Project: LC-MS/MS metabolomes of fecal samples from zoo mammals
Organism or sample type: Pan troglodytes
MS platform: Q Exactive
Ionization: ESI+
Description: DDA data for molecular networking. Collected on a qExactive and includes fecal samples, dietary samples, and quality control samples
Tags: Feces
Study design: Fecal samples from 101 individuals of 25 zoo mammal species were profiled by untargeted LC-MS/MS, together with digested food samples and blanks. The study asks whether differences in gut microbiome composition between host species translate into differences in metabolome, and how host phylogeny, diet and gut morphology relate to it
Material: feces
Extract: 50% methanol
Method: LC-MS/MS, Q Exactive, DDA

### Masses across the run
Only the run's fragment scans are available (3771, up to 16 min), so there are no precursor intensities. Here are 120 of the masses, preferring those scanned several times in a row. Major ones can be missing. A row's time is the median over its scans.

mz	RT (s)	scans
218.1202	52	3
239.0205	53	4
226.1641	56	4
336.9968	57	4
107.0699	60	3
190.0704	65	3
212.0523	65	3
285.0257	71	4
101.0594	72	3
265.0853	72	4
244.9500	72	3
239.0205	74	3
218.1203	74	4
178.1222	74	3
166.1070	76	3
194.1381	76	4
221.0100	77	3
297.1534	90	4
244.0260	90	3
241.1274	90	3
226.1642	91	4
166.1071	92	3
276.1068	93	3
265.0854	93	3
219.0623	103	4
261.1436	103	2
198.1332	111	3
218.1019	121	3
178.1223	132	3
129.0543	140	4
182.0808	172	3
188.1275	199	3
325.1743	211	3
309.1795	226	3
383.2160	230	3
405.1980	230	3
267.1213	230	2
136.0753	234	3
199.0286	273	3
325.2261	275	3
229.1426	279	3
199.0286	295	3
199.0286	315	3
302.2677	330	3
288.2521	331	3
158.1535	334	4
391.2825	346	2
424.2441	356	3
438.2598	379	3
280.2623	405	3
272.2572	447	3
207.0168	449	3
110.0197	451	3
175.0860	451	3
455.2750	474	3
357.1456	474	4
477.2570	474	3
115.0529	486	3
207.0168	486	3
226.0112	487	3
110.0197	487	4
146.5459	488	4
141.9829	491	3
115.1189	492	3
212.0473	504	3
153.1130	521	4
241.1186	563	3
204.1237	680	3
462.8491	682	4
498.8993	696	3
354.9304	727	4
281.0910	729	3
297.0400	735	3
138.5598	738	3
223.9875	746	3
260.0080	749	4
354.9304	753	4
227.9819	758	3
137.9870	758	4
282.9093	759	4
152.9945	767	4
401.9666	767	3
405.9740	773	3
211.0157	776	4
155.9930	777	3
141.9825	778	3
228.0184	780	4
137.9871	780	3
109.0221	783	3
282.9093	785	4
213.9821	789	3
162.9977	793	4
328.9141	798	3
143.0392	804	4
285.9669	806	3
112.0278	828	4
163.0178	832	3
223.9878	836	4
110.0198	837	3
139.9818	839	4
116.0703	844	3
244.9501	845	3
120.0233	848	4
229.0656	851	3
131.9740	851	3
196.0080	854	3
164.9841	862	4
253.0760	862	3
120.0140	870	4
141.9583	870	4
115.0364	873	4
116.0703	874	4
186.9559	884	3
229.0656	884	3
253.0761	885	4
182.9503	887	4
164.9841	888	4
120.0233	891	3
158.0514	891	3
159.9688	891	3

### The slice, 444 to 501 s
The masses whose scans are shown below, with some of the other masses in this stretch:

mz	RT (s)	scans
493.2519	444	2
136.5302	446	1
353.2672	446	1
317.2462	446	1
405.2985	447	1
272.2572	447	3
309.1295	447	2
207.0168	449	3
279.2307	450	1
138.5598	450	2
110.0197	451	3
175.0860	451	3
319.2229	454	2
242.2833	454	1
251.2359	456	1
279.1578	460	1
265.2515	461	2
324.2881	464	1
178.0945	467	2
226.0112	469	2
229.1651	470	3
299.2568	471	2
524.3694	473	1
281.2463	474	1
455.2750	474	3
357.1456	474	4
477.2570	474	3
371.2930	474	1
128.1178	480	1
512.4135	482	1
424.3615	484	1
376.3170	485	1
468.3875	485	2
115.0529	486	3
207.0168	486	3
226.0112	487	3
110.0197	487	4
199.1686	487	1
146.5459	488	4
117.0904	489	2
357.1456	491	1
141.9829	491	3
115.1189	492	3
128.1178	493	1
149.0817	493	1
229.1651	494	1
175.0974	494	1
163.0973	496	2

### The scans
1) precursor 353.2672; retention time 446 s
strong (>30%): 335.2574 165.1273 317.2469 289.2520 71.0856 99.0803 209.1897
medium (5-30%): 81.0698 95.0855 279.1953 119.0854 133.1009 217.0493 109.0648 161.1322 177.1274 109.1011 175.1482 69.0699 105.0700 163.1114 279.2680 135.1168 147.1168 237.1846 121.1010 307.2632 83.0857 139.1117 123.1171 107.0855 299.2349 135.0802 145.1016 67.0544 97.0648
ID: Ion C21H37O4+, likely [M+H]+ of C21H36O4; structure open. Confidence 0.91.
Assigned peaks: m/z 335.2574 C21H35O3+ (H2O lost); m/z 317.2469 C21H33O2+ (2 H2O lost); m/z 307.2632 C20H35O2+ (CH2O2 lost); m/z 289.2520 C20H33O+ (CH2O2 + H2O lost); m/z 279.2680 C19H35O+ (C2H2O3 lost); m/z 279.1953 C17H27O3+ (C4H10O lost); m/z 237.1846 C15H25O2+; m/z 209.1897 C14H25O+; m/z 177.1274 C12H17O+; m/z 175.1482 C13H19+; m/z 165.1273 C11H17O+; m/z 163.1114 C11H15O+; m/z 161.1322 C12H17+; m/z 147.1168 C11H15+; m/z 145.1016 C11H13+; m/z 139.1117 C9H15O+; m/z 135.1168 C10H15+; m/z 135.0802 C9H11O+; m/z 133.1009 C10H13+; m/z 123.1171 C9H15+; m/z 121.1010 C9H13+; m/z 119.0854 C9H11+; m/z 109.1011 C8H13+; m/z 109.0648 C7H9O+; m/z 107.0855 C8H11+; m/z 105.0700 C8H9+; m/z 99.0803 C6H11O+; m/z 97.0648 C6H9O+; m/z 95.0855 C7H11+; m/z 83.0857 C6H11+; m/z 81.0698 C6H9+; m/z 71.0856 C5H11+; m/z 69.0699 C5H9+; m/z 67.0544 C5H7+

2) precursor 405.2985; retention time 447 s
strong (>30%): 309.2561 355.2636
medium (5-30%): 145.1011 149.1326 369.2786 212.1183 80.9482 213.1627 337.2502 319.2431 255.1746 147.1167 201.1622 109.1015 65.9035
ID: Composition C25H41O4+; not identified further.

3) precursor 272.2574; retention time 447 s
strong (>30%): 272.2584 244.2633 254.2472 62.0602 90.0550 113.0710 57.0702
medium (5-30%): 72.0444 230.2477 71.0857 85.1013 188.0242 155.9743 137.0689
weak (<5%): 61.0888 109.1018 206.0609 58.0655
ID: N-acylethanolamine; NAE 14:0; C16H33NO2; [M+H]+.
Assigned peaks: m/z 272.2584 precursor; m/z 254.2472 C16H32NO+ (H2O lost); m/z 244.2633 C15H34NO+ (CO lost); m/z 230.2477 C14H32NO+ (C2H2O lost); m/z 109.1018 C8H13+; m/z 90.0550 C3H8NO2+; m/z 85.1013 C6H13+; m/z 72.0444 C3H6NO+; m/z 71.0857 C5H11+; m/z 62.0602 C2H8NO+; m/z 58.0655 C3H8N+; m/z 57.0702 C4H9+

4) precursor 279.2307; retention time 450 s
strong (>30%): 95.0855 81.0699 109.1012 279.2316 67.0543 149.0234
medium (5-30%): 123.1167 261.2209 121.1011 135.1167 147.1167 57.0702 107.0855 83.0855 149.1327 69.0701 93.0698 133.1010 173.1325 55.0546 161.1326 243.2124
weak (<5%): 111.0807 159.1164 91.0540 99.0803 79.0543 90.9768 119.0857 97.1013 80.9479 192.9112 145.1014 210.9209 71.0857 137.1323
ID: Composition C18H31O2+; not identified further. Confidence 1.00.
Assigned peaks: m/z 279.2316 precursor; m/z 261.2209 C18H29O+ (H2O lost); m/z 161.1326 C12H17+; m/z 149.1327 C11H17+; m/z 147.1167 C11H15+; m/z 135.1167 C10H15+; m/z 133.1010 C10H13+; m/z 123.1167 C9H15+; m/z 121.1011 C9H13+; m/z 111.0807 C7H11O+; m/z 109.1012 C8H13+; m/z 107.0855 C8H11+; m/z 99.0803 C6H11O+; m/z 95.0855 C7H11+; m/z 93.0698 C7H9+; m/z 91.0540 C7H7+; m/z 83.0855 C6H11+; m/z 81.0699 C6H9+; m/z 79.0543 C6H7+; m/z 69.0701 C5H9+; m/z 67.0543 C5H7+; m/z 57.0702 C4H9+; m/z 55.0546 C4H7+

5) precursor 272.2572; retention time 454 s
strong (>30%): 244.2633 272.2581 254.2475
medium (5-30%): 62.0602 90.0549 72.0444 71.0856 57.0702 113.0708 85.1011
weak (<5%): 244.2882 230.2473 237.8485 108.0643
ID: Ion C16H34NO2+, likely [M+H]+ of C16H33NO2; structure open. Confidence 0.86.
Assigned peaks: m/z 272.2581 precursor; m/z 254.2475 C16H32NO+ (H2O lost); m/z 244.2633 C15H34NO+ (CO lost); m/z 90.0549 C3H8NO2+; m/z 85.1011 C6H13+; m/z 72.0444 C3H6NO+; m/z 71.0856 C5H11+; m/z 62.0602 C2H8NO+; m/z 57.0702 C4H9+

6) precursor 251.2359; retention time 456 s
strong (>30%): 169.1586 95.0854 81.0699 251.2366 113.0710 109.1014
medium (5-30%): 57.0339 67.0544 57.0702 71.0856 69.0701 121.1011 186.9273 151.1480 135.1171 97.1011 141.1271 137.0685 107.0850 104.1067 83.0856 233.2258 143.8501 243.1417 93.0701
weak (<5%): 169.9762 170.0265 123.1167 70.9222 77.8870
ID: Composition C17H31O+; not identified further. Confidence 1.00.
Assigned peaks: m/z 251.2366 precursor; m/z 233.2258 C17H29+ (H2O lost); m/z 169.1586 C11H21O+ (C6H10 lost); m/z 151.1480 C11H19+; m/z 141.1271 C9H17O+; m/z 135.1171 C10H15+; m/z 123.1167 C9H15+; m/z 121.1011 C9H13+; m/z 109.1014 C8H13+; m/z 107.0850 C8H11+; m/z 97.1011 C7H13+; m/z 95.0854 C7H11+; m/z 93.0701 C7H9+; m/z 83.0856 C6H11+; m/z 81.0699 C6H9+; m/z 71.0856 C5H11+; m/z 69.0701 C5H9+; m/z 67.0544 C5H7+; m/z 57.0702 C4H9+; m/z 57.0339 C3H5O+

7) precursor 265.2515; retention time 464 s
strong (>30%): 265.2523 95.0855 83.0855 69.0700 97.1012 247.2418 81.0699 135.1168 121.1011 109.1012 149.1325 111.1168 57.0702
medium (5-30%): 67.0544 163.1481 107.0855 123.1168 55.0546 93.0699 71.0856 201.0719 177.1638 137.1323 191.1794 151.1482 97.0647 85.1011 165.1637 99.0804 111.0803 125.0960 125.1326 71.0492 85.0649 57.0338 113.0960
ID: Composition C18H33O+; not identified further. Confidence 1.00. Class: Fatty Acyls.
Assigned peaks: m/z 265.2523 precursor; m/z 247.2418 C18H31+ (H2O lost); m/z 191.1794 C14H23+ (C4H10O lost); m/z 177.1638 C13H21+ (C5H12O lost); m/z 165.1637 C12H21+; m/z 163.1481 C12H19+; m/z 151.1482 C11H19+; m/z 149.1325 C11H17+; m/z 137.1323 C10H17+; m/z 135.1168 C10H15+; m/z 125.1326 C9H17+; m/z 125.0960 C8H13O+; m/z 123.1168 C9H15+; m/z 121.1011 C9H13+; m/z 113.0960 C7H13O+; m/z 111.1168 C8H15+; m/z 111.0803 C7H11O+; m/z 109.1012 C8H13+; m/z 107.0855 C8H11+; m/z 99.0804 C6H11O+; m/z 97.1012 C7H13+; m/z 97.0647 C6H9O+; m/z 95.0855 C7H11+; m/z 93.0699 C7H9+; m/z 85.1011 C6H13+; m/z 85.0649 C5H9O+; m/z 83.0855 C6H11+; m/z 81.0699 C6H9+; m/z 71.0856 C5H11+; m/z 71.0492 C4H7O+; m/z 69.0700 C5H9+; m/z 67.0544 C5H7+; m/z 57.0702 C4H9+; m/z 57.0338 C3H5O+; m/z 55.0546 C4H7+

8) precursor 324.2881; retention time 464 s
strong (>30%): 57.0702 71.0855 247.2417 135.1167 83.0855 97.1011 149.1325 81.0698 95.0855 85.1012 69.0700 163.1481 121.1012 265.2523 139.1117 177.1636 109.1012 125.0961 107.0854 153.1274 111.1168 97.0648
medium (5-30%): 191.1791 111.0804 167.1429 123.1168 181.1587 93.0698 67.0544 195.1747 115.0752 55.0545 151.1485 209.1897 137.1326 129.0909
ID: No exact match. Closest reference: FA 18:1 amide ([M+H]+ 282.2791), shifted by +42.0106 (+C2H2O). 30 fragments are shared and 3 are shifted. Formula C20H37NO2, [M+H]+. Most simply an acetyl group added, position undetermined. Treat the relationship as a lead only.
Assigned peaks: m/z 265.2523 C18H33O+ (C2H5NO lost); m/z 247.2417 C18H31+ (C2H7NO2 lost); m/z 195.1747 C13H23O+; m/z 191.1791 C14H23+; m/z 177.1636 C13H21+; m/z 167.1429 C11H19O+; m/z 163.1481 C12H19+; m/z 153.1274 C10H17O+; m/z 151.1485 C11H19+; m/z 149.1325 C11H17+; m/z 139.1117 C9H15O+; m/z 137.1326 C10H17+; m/z 135.1167 C10H15+; m/z 125.0961 C8H13O+; m/z 123.1168 C9H15+; m/z 121.1012 C9H13+; m/z 111.1168 C8H15+; m/z 111.0804 C7H11O+; m/z 109.1012 C8H13+; m/z 107.0854 C8H11+; m/z 97.1011 C7H13+; m/z 97.0648 C6H9O+; m/z 95.0855 C7H11+; m/z 93.0698 C7H9+; m/z 85.1012 C6H13+; m/z 83.0855 C6H11+; m/z 81.0698 C6H9+; m/z 71.0855 C5H11+; m/z 69.0700 C5H9+; m/z 67.0544 C5H7+; m/z 57.0702 C4H9+; m/z 55.0545 C4H7+

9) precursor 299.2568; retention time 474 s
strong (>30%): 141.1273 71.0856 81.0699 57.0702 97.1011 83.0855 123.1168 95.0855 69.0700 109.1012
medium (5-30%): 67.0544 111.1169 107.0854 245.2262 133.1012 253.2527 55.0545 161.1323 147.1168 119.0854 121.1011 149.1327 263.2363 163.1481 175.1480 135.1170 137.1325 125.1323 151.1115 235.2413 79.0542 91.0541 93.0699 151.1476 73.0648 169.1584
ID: Composition C18H35O3+; not identified further. Confidence 1.00.
Assigned peaks: m/z 263.2363 C18H31O+ (2 H2O lost); m/z 253.2527 C17H33O+ (CH2O2 lost); m/z 245.2262 C18H29+ (3 H2O lost); m/z 235.2413 C17H31+ (CH2O2 + H2O lost); m/z 169.1584 C11H21O+; m/z 163.1481 C12H19+; m/z 161.1323 C12H17+; m/z 151.1476 C11H19+; m/z 151.1115 C10H15O+; m/z 149.1327 C11H17+; m/z 147.1168 C11H15+; m/z 141.1273 C9H17O+; m/z 137.1325 C10H17+; m/z 135.1170 C10H15+; m/z 133.1012 C10H13+; m/z 125.1323 C9H17+; m/z 123.1168 C9H15+; m/z 121.1011 C9H13+; m/z 119.0854 C9H11+; m/z 111.1169 C8H15+; m/z 109.1012 C8H13+; m/z 107.0854 C8H11+; m/z 97.1011 C7H13+; m/z 95.0855 C7H11+; m/z 93.0699 C7H9+; m/z 91.0541 C7H7+; m/z 83.0855 C6H11+; m/z 81.0699 C6H9+; m/z 79.0542 C6H7+; m/z 73.0648 C4H9O+; m/z 71.0856 C5H11+; m/z 69.0700 C5H9+; m/z 67.0544 C5H7+; m/z 57.0702 C4H9+; m/z 55.0545 C4H7+

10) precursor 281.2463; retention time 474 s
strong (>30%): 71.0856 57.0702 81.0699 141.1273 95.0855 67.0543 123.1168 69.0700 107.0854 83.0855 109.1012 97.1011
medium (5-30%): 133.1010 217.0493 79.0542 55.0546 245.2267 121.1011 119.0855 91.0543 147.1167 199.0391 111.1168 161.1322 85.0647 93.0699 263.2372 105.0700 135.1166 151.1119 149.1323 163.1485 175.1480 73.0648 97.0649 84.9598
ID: Composition C18H33O2+; not identified further. Confidence 1.00.
Assigned peaks: m/z 263.2372 C18H31O+ (H2O lost); m/z 245.2267 C18H29+ (2 H2O lost); m/z 163.1485 C12H19+; m/z 151.1119 C10H15O+; m/z 149.1323 C11H17+; m/z 147.1167 C11H15+; m/z 141.1273 C9H17O+; m/z 135.1166 C10H15+; m/z 133.1010 C10H13+; m/z 123.1168 C9H15+; m/z 121.1011 C9H13+; m/z 119.0855 C9H11+; m/z 111.1168 C8H15+; m/z 109.1012 C8H13+; m/z 107.0854 C8H11+; m/z 105.0700 C8H9+; m/z 97.1011 C7H13+; m/z 97.0649 C6H9O+; m/z 95.0855 C7H11+; m/z 93.0699 C7H9+; m/z 91.0543 C7H7+; m/z 85.0647 C5H9O+; m/z 83.0855 C6H11+; m/z 81.0699 C6H9+; m/z 79.0542 C6H7+; m/z 73.0648 C4H9O+; m/z 71.0856 C5H11+; m/z 69.0700 C5H9+; m/z 67.0543 C5H7+; m/z 57.0702 C4H9+; m/z 55.0546 C4H7+

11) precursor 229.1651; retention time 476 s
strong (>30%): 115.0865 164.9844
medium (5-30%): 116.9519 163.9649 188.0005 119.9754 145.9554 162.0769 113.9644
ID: Composition C10H21N4O2+; not identified further. Confidence 0.99.
Assigned peaks: m/z 115.0865 C5H11N2O+

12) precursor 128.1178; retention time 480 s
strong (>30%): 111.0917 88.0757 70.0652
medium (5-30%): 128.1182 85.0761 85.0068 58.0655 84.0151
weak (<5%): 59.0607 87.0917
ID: Composition C6H14N3+; not identified further. Confidence 1.00.
Structure candidates for C6H13N3 [M+H]+, most likely first: 2-(2-methyl-4,5-dihydroimidazol-1-yl)ethanamine, CC1=NCCN1CCN 23%; (2-methyl-1,4,5,6-tetrahydropyrimidin-6-yl)methanamine, CC1=NCCC(CN)N1 12%; none of these 65%
Assigned peaks: m/z 128.1182 precursor; m/z 111.0917 C6H11N2+ (NH3 lost); m/z 85.0761 C4H9N2+ (C2H5N lost); m/z 70.0652 C4H8N+ (C2H6N2 lost); m/z 58.0655 C3H8N+ (C3H6N2 lost)

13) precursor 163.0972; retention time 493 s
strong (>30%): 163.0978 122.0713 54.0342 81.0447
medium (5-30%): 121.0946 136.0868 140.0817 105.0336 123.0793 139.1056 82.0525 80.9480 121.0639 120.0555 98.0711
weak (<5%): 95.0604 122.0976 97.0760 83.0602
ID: Composition C8H11N4+; not identified further. Confidence 1.00.
Assigned peaks: m/z 163.0978 precursor; m/z 136.0868 C7H10N3+ (HCN lost); m/z 123.0793 C6H9N3+•; m/z 122.0713 C6H8N3+ (C2H3N lost); m/z 120.0555 C6H6N3+ (C2H5N lost); m/z 98.0711 C4H8N3+ (C4H3N lost); m/z 95.0604 C5H7N2+ (C3H4N2 lost); m/z 81.0447 C4H5N2+ (C4H6N2 lost); m/z 54.0342 C3H4N+

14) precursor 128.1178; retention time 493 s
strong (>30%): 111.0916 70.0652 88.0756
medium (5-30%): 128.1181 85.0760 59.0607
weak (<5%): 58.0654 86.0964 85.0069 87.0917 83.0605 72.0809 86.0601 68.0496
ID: Composition C6H14N3+; not identified further. Confidence 1.00.
Structure candidates for C6H13N3 [M+H]+, most likely first: 2-(2-methyl-4,5-dihydroimidazol-1-yl)ethanamine, CC1=NCCN1CCN 23%; (2-methyl-1,4,5,6-tetrahydropyrimidin-6-yl)methanamine, CC1=NCCC(CN)N1 12%; none of these 65%
Assigned peaks: m/z 128.1181 precursor; m/z 111.0916 C6H11N2+ (NH3 lost); m/z 85.0760 C4H9N2+ (C2H5N lost); m/z 70.0652 C4H8N+ (C2H6N2 lost); m/z 59.0607 C2H7N2+ (C4H7N lost)

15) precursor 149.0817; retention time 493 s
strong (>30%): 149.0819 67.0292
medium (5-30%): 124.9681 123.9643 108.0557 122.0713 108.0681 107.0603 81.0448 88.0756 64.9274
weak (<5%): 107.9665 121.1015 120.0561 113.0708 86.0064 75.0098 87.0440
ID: Composition C7H9N4+; not identified further. Confidence 1.00.
Assigned peaks: m/z 149.0819 precursor; m/z 122.0713 C6H8N3+ (HCN lost); m/z 120.0561 C6H6N3+ (CH3N lost); m/z 108.0681 C6H8N2+•; m/z 108.0557 C5H6N3+ (C2H3N lost); m/z 107.0603 C6H7N2+ (CH2N2 lost); m/z 81.0448 C4H5N2+ (C3H4N2 lost); m/z 67.0292 C3H3N2+ (C4H6N2 lost)

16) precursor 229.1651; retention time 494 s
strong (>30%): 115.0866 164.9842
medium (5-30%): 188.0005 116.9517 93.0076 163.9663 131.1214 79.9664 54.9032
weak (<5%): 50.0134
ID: Composition C10H21N4O2+; not identified further. Confidence 0.99.
Assigned peaks: m/z 115.0866 C5H11N2O+; m/z 93.0076 C4HN2O+

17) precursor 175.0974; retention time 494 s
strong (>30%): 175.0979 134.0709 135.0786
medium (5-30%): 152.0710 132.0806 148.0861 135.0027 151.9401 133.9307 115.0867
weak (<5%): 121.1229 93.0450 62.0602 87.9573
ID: Composition C9H11N4+; not identified further. Confidence 1.00.
Assigned peaks: m/z 175.0979 precursor; m/z 148.0861 C8H10N3+ (HCN lost); m/z 135.0786 C7H9N3+•; m/z 134.0709 C7H8N3+ (C2H3N lost); m/z 93.0450 C5H5N2+ (C4H6N2 lost)

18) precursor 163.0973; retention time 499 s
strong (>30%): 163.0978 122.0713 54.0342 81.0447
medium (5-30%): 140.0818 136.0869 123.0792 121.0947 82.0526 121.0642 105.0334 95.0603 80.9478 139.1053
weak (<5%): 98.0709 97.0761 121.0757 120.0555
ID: Composition C8H11N4+; not identified further. Confidence 1.00.
Assigned peaks: m/z 163.0978 precursor; m/z 136.0869 C7H10N3+ (HCN lost); m/z 123.0792 C6H9N3+•; m/z 122.0713 C6H8N3+ (C2H3N lost); m/z 121.0757 C7H9N2+ (CH2N2 lost); m/z 120.0555 C6H6N3+ (C2H5N lost); m/z 98.0709 C4H8N3+ (C4H3N lost); m/z 97.0761 C5H9N2+ (C3H2N2 lost); m/z 95.0603 C5H7N2+ (C3H4N2 lost); m/z 81.0447 C4H5N2+ (C4H6N2 lost); m/z 54.0342 C3H4N+

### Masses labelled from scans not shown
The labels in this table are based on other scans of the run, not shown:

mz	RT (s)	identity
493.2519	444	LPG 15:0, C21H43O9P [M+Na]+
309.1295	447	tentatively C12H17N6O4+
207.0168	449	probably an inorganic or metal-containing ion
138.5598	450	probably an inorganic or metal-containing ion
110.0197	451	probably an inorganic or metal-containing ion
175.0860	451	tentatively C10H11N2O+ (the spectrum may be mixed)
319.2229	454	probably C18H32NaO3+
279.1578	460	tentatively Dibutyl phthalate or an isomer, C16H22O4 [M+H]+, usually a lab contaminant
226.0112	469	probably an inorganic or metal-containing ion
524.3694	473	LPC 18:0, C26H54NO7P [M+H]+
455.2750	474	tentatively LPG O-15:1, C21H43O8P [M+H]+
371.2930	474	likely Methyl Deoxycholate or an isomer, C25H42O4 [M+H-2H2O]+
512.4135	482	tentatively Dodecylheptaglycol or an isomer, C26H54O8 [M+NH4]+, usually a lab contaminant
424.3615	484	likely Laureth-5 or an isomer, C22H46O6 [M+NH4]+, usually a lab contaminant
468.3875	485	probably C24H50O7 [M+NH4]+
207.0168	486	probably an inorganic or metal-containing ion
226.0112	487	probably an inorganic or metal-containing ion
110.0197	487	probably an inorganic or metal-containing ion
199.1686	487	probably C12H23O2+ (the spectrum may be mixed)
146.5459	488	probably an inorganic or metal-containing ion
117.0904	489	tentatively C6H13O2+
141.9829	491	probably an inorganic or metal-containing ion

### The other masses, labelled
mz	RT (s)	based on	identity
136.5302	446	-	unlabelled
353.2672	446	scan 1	probably C21H36O4 [M+H]+
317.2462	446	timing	probably [M+H-2H2O]+ of the molecule that gives 353.2672 (C21H36O4)
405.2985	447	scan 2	probably C25H41O4+
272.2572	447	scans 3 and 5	NAE 14:0, C16H33NO2 [M+H]+
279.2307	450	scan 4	C18H31O2+
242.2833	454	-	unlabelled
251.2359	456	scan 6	C17H31O+
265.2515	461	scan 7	C18H33O+
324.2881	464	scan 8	probably C20H37NO2 [M+H]+
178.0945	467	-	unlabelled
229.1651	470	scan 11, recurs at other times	C10H21N4O2+ (perhaps background, or a peak's tail)
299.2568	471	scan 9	C18H35O3+
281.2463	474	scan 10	C18H33O2+
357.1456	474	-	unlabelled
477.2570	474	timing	probably [M+Na]+ of the molecule that gives 455.2750 (tentatively LPG O-15:1)
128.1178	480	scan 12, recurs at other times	C6H14N3+ (perhaps background, or a peak's tail)
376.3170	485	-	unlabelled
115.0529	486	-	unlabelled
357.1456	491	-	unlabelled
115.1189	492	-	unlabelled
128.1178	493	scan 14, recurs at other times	C6H14N3+ (perhaps background, or a peak's tail)
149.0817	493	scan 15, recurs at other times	C7H9N4+ (perhaps background, or a peak's tail)
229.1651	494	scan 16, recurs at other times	C10H21N4O2+ (perhaps background, or a peak's tail)
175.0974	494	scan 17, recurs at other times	C9H11N4+ (perhaps background, or a peak's tail)
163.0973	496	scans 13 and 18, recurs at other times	C8H11N4+ (perhaps background, or a peak's tail)

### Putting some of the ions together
- At 446 s, 2 masses probably come from one molecule, C21H36O4: 353.2672 [M+H]+ and 317.2462 [M+H-2H2O]+.
- At 474 s, 2 masses probably come from one molecule, tentatively LPG O-15:1 (C21H43O8P): 455.2750 [M+H]+ and 477.2570 [M+Na]+.